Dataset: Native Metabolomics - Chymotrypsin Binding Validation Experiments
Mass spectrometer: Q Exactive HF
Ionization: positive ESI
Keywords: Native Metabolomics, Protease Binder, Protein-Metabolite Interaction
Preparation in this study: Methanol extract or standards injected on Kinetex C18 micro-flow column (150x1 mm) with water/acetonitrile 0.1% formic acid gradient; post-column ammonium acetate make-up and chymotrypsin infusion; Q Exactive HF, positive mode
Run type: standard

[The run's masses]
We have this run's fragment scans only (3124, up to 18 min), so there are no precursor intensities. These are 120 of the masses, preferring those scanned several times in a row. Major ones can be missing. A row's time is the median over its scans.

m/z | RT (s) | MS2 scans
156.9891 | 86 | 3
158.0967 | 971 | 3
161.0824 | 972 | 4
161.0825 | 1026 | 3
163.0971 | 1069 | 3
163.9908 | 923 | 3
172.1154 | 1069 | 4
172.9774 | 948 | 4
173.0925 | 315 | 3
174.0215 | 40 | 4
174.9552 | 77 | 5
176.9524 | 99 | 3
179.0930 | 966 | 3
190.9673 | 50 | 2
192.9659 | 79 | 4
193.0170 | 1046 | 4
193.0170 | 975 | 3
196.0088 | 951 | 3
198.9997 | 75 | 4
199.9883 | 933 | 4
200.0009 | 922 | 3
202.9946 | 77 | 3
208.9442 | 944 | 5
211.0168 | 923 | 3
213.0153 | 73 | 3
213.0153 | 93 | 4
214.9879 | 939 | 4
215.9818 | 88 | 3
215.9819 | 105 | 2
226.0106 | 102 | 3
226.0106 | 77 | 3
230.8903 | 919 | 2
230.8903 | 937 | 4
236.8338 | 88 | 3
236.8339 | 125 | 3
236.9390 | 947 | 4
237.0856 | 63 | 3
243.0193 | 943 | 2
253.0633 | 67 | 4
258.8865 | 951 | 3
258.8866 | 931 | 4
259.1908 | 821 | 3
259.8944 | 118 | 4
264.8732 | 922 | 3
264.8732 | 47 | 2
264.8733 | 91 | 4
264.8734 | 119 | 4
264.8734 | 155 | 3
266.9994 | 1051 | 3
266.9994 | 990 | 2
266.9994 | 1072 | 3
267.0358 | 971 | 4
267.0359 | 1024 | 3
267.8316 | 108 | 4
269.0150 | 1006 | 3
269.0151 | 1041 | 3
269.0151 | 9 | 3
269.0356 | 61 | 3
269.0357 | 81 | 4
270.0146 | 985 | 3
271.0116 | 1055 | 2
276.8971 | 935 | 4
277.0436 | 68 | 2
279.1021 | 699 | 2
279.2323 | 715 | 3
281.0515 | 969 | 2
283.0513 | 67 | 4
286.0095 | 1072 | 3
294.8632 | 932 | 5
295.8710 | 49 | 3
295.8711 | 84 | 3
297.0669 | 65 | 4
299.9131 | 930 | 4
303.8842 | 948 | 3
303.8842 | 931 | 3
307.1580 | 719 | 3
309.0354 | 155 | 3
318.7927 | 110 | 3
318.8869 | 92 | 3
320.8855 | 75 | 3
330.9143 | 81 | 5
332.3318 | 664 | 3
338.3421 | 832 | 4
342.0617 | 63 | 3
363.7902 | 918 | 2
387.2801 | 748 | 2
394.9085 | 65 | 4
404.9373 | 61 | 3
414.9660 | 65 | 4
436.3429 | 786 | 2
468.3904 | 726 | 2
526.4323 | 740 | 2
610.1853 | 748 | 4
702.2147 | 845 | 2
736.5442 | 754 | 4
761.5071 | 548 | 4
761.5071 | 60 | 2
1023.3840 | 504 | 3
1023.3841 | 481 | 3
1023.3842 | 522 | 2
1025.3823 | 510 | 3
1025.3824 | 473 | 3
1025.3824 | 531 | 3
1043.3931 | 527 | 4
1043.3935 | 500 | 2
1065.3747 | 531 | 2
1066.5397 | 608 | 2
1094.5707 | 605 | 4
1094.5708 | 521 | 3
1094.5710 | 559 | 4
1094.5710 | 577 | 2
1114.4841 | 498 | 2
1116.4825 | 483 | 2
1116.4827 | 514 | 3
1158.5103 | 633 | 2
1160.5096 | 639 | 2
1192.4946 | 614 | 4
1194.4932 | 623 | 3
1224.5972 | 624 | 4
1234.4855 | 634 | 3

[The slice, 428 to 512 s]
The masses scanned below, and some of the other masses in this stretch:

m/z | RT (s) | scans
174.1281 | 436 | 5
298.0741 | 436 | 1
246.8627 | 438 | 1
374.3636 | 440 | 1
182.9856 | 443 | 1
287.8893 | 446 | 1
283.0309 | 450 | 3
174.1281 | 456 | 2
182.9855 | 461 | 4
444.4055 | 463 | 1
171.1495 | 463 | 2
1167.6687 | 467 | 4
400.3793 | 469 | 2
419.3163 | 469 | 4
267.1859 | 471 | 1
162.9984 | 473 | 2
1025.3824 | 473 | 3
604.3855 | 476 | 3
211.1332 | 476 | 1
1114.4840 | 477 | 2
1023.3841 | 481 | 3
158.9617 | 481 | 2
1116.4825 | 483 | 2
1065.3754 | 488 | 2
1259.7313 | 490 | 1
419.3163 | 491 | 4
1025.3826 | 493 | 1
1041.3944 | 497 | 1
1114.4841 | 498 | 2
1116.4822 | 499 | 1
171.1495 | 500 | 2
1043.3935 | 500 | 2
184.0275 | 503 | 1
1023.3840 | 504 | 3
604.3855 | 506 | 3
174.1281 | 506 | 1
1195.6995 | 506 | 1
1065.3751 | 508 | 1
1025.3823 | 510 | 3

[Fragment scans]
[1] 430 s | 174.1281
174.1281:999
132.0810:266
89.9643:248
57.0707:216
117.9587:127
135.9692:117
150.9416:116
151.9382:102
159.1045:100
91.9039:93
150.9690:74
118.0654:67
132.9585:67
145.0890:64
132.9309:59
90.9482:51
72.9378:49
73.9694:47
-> [M+H]+ of C12H15N, probably 2,2,4-Trimethyl-1,2-dihydroquinoline, CC1=CC(C)(C)Nc2ccccc21.

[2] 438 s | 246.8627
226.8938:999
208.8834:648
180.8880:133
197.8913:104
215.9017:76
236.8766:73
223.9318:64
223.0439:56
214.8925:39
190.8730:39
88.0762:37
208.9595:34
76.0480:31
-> Likely inorganic or metal-containing ion.

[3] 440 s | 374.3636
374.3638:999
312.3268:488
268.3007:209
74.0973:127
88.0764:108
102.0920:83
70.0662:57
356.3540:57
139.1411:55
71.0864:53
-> [M+H]+ of C22H47NO3; a weak lead is 2-[hexadecyl-[2-(2-hydroxyethoxy)ethyl]amino]ethanol, CCCCCCCCCCCCCCCCN(CCO)CCOCCO or something close to it.
Peaks: 374.3638: precursor; 356.3540: C22H46NO2+ (loss of H2O); 312.3268: C20H42NO+ (loss of C2H6O2); 268.3007: C18H38N+ (loss of C4H10O3); 102.0920: C5H12NO+; 88.0764: C4H10NO+; 74.0973: C4H12N+; 71.0864: C5H11+; 70.0662: C4H8N+

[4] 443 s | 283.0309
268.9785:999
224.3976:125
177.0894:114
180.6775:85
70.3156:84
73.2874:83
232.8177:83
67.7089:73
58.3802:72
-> Likely inorganic or metal-containing ion. A better scan would help confirm this.

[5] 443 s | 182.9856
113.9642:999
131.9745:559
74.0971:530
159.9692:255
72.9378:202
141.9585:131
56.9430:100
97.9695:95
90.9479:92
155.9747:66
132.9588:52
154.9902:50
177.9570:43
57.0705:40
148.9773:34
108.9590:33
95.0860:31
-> Likely inorganic or metal-containing ion.

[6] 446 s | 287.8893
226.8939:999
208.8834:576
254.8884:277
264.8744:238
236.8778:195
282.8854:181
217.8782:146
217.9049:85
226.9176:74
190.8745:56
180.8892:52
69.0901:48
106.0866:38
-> Likely inorganic or metal-containing ion.

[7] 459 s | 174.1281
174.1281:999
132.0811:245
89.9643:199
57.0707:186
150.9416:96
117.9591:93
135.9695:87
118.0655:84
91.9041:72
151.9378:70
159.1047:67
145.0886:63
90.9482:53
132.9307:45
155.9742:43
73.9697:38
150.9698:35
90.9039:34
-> [M+H]+ of C12H15N, probably 2,2,4-Trimethyl-1,2-dihydroquinoline, CC1=CC(C)(C)Nc2ccccc21.

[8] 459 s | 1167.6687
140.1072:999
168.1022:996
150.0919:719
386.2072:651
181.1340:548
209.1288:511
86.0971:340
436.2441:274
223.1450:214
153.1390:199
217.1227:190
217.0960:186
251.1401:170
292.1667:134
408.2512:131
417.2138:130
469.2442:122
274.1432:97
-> Fragments with one fitting formula: 153.1390 C9H17N2+, 150.0919 C9H12NO+, 140.1072 C8H14NO+, 86.0971 C5H12N+.

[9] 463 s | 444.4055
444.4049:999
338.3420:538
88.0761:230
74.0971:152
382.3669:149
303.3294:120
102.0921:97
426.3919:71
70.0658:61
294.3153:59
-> Ion C26H54NO4+, likely [M+H]+ of C26H53NO4; structure open.

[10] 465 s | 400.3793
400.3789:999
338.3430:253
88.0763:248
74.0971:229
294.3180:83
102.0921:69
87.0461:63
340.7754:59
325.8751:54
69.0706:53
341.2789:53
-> Tentative composition C24H50NO3+.
Structure candidates for C24H49NO3 [M+H]+, most likely first: CCCCCCCCC=CCCCCCCCCN(CCO)CCOCCO, p=11%; not listed, p=89%
Peaks: 400.3789: precursor; 338.3430: C22H44NO+ (loss of C2H6O2); 102.0921: C5H12NO+; 88.0763: C4H10NO+; 74.0971: C4H12N+; 69.0706: C5H9+

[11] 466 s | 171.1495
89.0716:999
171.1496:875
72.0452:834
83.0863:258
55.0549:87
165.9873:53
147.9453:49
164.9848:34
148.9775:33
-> Ion C9H19N2O+, likely [M+H]+ of C9H18N2O; structure open.
Structure candidates for C9H18N2O [M+H]+, most likely first: 3-Cyclohexyl-1,1-dimethylurea, CN(C)C(=O)NC1CCCCC1, p=24%; not listed, p=76%
Peaks: 171.1496: precursor; 89.0716: C3H9N2O+ (loss of C6H10); 83.0863: C6H11+ (loss of C3H8N2O); 72.0452: C3H6NO+ (loss of C6H13N); 55.0549: C4H7+ (loss of C5H12N2O)

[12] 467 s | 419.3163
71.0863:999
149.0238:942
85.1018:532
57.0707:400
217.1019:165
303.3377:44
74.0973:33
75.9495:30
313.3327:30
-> Level 4: C26H42O4 | [M+H]+.
Peaks: 149.0238: C8H5O3+; 85.1018: C6H13+; 71.0863: C5H11+; 57.0707: C4H9+

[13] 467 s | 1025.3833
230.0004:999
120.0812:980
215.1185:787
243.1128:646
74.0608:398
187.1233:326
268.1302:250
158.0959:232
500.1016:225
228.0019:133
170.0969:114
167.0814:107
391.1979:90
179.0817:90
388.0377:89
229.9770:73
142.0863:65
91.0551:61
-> Fragments with one fitting formula: 170.0969 C12H12N+, 120.0812 C8H10N+, 91.0551 C7H7+, 74.0608 C3H8NO+.

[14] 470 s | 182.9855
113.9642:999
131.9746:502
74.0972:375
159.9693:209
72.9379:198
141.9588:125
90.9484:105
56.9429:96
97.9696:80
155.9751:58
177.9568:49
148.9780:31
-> Likely inorganic or metal-containing ion.

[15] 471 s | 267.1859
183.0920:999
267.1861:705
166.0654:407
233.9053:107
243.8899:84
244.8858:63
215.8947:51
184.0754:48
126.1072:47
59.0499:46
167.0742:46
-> The ion is C18H23N2+.
Structure candidates for C18H22N2 [M+H]+, most likely first: CC(C)CC(C)N=C1C=CC(=Nc2ccccc2)C=C1, p=27%; CCC(C)C(C)N=C1C=CC(=Nc2ccccc2)C=C1, p=4%; not listed, p=69%
Peaks: 267.1861: precursor; 183.0920: C12H11N2+ (loss of C6H12); 166.0654: C12H8N+ (loss of C6H15N)

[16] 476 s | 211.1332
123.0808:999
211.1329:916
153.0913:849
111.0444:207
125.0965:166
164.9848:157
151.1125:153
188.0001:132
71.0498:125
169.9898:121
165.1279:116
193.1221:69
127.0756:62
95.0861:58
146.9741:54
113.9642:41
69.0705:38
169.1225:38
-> The ion is C12H19O3+.
Peaks: 211.1329: precursor; 165.1279: C11H17O+ (loss of CH2O2); 153.0913: C9H13O2+ (loss of C3H6O); 151.1125: C10H15O+ (loss of C2H4O2); 127.0756: C7H11O2+ (loss of C5H8O); 125.0965: C8H13O+ (loss of C4H6O2); 123.0808: C8H11O+ (loss of C4H8O2); 111.0444: C6H7O2+ (loss of C6H12O); 95.0861: C7H11+ (loss of C5H8O3); 71.0498: C4H7O+ (loss of C8H12O2)

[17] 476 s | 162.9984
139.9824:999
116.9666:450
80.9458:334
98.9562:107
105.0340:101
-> Likely inorganic or metal-containing ion.

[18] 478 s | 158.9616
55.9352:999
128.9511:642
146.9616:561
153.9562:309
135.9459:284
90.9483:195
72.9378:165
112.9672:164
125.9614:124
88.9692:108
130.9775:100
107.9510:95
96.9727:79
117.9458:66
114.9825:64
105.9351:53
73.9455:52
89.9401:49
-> Likely salt cluster ion.

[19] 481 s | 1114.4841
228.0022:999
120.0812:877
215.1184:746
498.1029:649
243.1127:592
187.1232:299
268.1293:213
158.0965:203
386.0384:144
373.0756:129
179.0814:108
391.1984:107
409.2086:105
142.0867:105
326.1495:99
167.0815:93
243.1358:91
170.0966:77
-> Fragments with one fitting formula: 142.0867 C7H12NO2+, 120.0812 C8H10N+.

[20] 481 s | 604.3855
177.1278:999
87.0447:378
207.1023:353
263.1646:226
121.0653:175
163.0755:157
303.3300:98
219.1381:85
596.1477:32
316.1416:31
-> [M+NH4]+ of C34H50O8, probably Cc1cc(CCC(=O)OCCOCCOCCOC(=O)CCc2cc(C)c(O)c(C(C)(C)C)c2)cc(C(C)(C)C)c1O. Likely class: Benzene and substituted derivatives.
Structure candidates for C34H50O8 [M+NH4]+, most likely first: Cc1cc(CCC(=O)OCCOCCOCCOC(=O)CCc2cc(C)c(O)c(C(C)(C)C)c2)cc(C(C)(C)C)c1O, p=71%; not listed, p=29%
Peaks: 263.1646: C16H23O3+ (*CCOC(=O)CCc1cc(C)c(O)c(C(C)(C)C)c1); 219.1381: C14H19O2+ (*C(=O)CCc1cc(C)c(O)c(C(C)(C)C)c1); 207.1023: C12H15O3+; 177.1278: C12H17O+ (*Cc1cc(C)c(O)c(C(C)(C)C)c1); 163.0755: C10H11O2+; 121.0653: C8H9O+; 87.0447: C4H7O2+

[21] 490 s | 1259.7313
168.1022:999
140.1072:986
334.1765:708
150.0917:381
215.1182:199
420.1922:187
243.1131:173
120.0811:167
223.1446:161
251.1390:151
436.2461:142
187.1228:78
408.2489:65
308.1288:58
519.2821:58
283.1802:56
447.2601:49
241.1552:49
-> Fragments with one fitting formula: 150.0917 C9H12NO+, 140.1072 C8H14NO+, 120.0811 C8H10N+.

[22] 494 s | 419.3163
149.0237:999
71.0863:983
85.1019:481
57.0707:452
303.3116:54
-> Candidate ion formulas, none certain: C26H43O4+, score 0.91. If right, neutral C26H42O4, [M+H]+. Under C26H43O4+: fragments: 149.0237 C8H5O3+, 85.1019 C6H13+, 71.0863 C5H11+, 57.0707 C4H9+. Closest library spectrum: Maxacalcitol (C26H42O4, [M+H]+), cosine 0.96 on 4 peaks; too weak to name it.

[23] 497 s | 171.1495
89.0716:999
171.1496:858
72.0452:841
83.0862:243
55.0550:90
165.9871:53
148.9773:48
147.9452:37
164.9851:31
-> Ion C9H19N2O+, likely [M+H]+ of C9H18N2O; structure open.
Structure candidates for C9H18N2O [M+H]+, most likely first: 3-Cyclohexyl-1,1-dimethylurea, CN(C)C(=O)NC1CCCCC1, p=24%; not listed, p=76%
Peaks: 171.1496: precursor; 89.0716: C3H9N2O+ (loss of C6H10); 83.0862: C6H11+ (loss of C3H8N2O); 72.0452: C3H6NO+ (loss of C6H13N); 55.0550: C4H7+ (loss of C5H12N2O)

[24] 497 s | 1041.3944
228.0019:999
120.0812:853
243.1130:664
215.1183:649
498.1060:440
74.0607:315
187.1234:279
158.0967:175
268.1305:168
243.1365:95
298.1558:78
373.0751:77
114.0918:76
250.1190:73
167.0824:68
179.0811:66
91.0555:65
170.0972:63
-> Fragments with one fitting formula: 170.0972 C12H12N+, 167.0824 C8H11N2O2+, 158.0967 C11H12N+, 120.0812 C8H10N+, 114.0918 C6H12NO+, 74.0607 C3H8NO+.

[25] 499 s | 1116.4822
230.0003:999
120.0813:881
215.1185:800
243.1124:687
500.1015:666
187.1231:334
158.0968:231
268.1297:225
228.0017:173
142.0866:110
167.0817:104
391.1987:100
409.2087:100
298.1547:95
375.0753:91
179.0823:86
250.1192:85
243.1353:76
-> Fragments with one fitting formula: 158.0968 C11H12N+, 142.0866 C7H12NO2+, 120.0813 C8H10N+.

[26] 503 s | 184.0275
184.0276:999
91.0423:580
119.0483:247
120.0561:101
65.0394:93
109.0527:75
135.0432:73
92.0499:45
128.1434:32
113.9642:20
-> Fragments with one fitting formula: 120.0561 C6H6N3+, 92.0499 C6H6N+.

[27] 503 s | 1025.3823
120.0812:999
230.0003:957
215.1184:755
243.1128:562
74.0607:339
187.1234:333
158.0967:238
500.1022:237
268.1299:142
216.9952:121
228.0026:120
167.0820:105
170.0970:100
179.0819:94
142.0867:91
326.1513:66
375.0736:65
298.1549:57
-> Fragments with one fitting formula: 170.0970 C12H12N+, 167.0820 C8H11N2O2+, 158.0967 C11H12N+, 142.0867 C7H12NO2+, 120.0812 C8H10N+, 74.0607 C3H8NO+.

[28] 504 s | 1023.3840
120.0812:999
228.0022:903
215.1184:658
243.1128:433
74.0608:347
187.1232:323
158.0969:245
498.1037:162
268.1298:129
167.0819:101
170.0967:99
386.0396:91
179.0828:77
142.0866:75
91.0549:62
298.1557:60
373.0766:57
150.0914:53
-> Fragments with one fitting formula: 170.0967 C12H12N+, 167.0819 C8H11N2O2+, 158.0969 C11H12N+, 142.0866 C7H12NO2+, 120.0812 C8H10N+, 91.0549 C7H7+, 74.0608 C3H8NO+.

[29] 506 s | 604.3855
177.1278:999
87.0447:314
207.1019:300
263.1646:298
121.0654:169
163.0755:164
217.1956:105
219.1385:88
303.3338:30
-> [M+NH4]+ of C34H50O8, probably Cc1cc(CCC(=O)OCCOCCOCCOC(=O)CCc2cc(C)c(O)c(C(C)(C)C)c2)cc(C(C)(C)C)c1O. Likely class: Benzene and substituted derivatives.
Structure candidates for C34H50O8 [M+NH4]+, most likely first: Cc1cc(CCC(=O)OCCOCCOCCOC(=O)CCc2cc(C)c(O)c(C(C)(C)C)c2)cc(C(C)(C)C)c1O, p=71%; not listed, p=29%
Peaks: 263.1646: C16H23O3+ (*CCOC(=O)CCc1cc(C)c(O)c(C(C)(C)C)c1); 219.1385: C14H19O2+ (*C(=O)CCc1cc(C)c(O)c(C(C)(C)C)c1); 217.1956: C16H25+; 207.1019: C12H15O3+; 177.1278: C12H17O+ (*Cc1cc(C)c(O)c(C(C)(C)C)c1); 163.0755: C10H11O2+; 121.0654: C8H9O+; 87.0447: C4H7O2+

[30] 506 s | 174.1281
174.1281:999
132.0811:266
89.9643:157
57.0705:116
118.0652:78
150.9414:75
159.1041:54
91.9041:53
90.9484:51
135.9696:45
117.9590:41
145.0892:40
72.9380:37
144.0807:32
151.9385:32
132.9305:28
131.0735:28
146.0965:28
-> [M+H]+ of C12H15N, probably 2,2,4-Trimethyl-1,2-dihydroquinoline, CC1=CC(C)(C)Nc2ccccc21.
Structure candidates for C12H15N [M+H]+, most likely first: 2,2,4-Trimethyl-1,2-dihydroquinoline, CC1=CC(C)(C)Nc2ccccc21, p=71%; 3-tert-butyl-1H-indole, CC(C)(C)c1c[nH]c2ccccc12, p=6%; 2-tert-butyl-3H-indole, CC(C)(C)C1=Nc2ccccc2C1, p=4%; not listed, p=19%
Peaks: 174.1281: precursor; 159.1041: C11H13N+•; 146.0965: C10H12N+ (loss of C2H4); 145.0892: C10H11N+•; 144.0807: C10H10N+ (loss of C2H6); 132.0811: C9H10N+ (loss of C3H6); 131.0735: C9H9N+•; 118.0652: C8H8N+ (loss of C4H8); 57.0705: C4H9+ (loss of C8H7N)

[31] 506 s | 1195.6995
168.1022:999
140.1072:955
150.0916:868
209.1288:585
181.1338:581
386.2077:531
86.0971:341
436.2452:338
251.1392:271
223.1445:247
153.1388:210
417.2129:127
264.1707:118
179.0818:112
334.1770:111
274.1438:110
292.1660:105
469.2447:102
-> Fragments with one fitting formula: 153.1388 C9H17N2+, 150.0916 C9H12NO+, 140.1072 C8H14NO+, 86.0971 C5H12N+.

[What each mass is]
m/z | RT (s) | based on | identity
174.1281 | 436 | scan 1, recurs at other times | likely 2,2,4-Trimethyl-1,2-dihydroquinoline, C12H15N [M+H]+, usually a lab contaminant (perhaps background, or a peak's tail)
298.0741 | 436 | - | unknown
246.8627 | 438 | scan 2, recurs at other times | probably an inorganic or metal-containing ion (perhaps background, or a peak's tail)
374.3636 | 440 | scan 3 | tentatively 2-[hexadecyl-[2-(2-hydroxyethoxy)ethyl]amino]ethanol or an isomer, C22H47NO3 [M+H]+, usually a lab contaminant
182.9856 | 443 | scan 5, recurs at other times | probably an inorganic or metal-containing ion (perhaps background, or a peak's tail)
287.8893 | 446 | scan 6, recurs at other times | probably an inorganic or metal-containing ion (perhaps background, or a peak's tail)
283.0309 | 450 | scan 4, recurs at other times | probably an inorganic or metal-containing ion (perhaps background, or a peak's tail)
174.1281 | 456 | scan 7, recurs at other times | likely 2,2,4-Trimethyl-1,2-dihydroquinoline, C12H15N [M+H]+, usually a lab contaminant (perhaps background, or a peak's tail)
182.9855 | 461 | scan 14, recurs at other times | probably an inorganic or metal-containing ion (perhaps background, or a peak's tail)
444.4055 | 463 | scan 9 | probably C26H53NO4 [M+H]+
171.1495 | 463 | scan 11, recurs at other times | probably C9H18N2O [M+H]+ (perhaps background, or a peak's tail)
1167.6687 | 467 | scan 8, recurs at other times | unknown (perhaps background, or a peak's tail)
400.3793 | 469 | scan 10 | tentatively C24H50NO3+
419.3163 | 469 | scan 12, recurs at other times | probably C26H42O4 [M+H]+ (perhaps background, or a peak's tail)
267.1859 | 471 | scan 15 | C18H23N2+
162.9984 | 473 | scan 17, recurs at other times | probably an inorganic or metal-containing ion (perhaps background, or a peak's tail)
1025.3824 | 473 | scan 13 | unknown
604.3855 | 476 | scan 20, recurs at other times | likely Cc1cc(CCC(=O)OCCOCCOCCOC(=O)CCc2cc(C)c(O)c(C(C)(C)C)c2)cc(C(C)(C)C)c1O, C34H50O8 [M+NH4]+, usually a lab contaminant (perhaps background, or a peak's tail)
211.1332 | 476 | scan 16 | C12H19O3+
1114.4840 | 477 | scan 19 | unknown
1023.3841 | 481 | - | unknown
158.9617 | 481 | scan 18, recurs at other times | probably a salt cluster ion (perhaps background, or a peak's tail)
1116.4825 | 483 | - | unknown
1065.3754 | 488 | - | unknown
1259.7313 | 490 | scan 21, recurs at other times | unknown (perhaps background, or a peak's tail)
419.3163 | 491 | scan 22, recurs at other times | unknown (perhaps background, or a peak's tail)
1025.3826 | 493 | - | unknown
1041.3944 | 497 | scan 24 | unknown
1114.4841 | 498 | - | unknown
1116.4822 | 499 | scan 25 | unknown
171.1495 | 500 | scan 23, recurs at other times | probably C9H18N2O [M+H]+ (perhaps background, or a peak's tail)
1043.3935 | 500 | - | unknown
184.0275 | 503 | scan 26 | unknown
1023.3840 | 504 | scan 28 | unknown
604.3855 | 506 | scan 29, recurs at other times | likely Cc1cc(CCC(=O)OCCOCCOCCOC(=O)CCc2cc(C)c(O)c(C(C)(C)C)c2)cc(C(C)(C)C)c1O, C34H50O8 [M+NH4]+, usually a lab contaminant (perhaps background, or a peak's tail)
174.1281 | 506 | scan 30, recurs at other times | likely 2,2,4-Trimethyl-1,2-dihydroquinoline, C12H15N [M+H]+, usually a lab contaminant (perhaps background, or a peak's tail)
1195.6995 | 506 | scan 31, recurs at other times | unknown (perhaps background, or a peak's tail)
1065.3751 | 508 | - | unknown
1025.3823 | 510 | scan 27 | unknown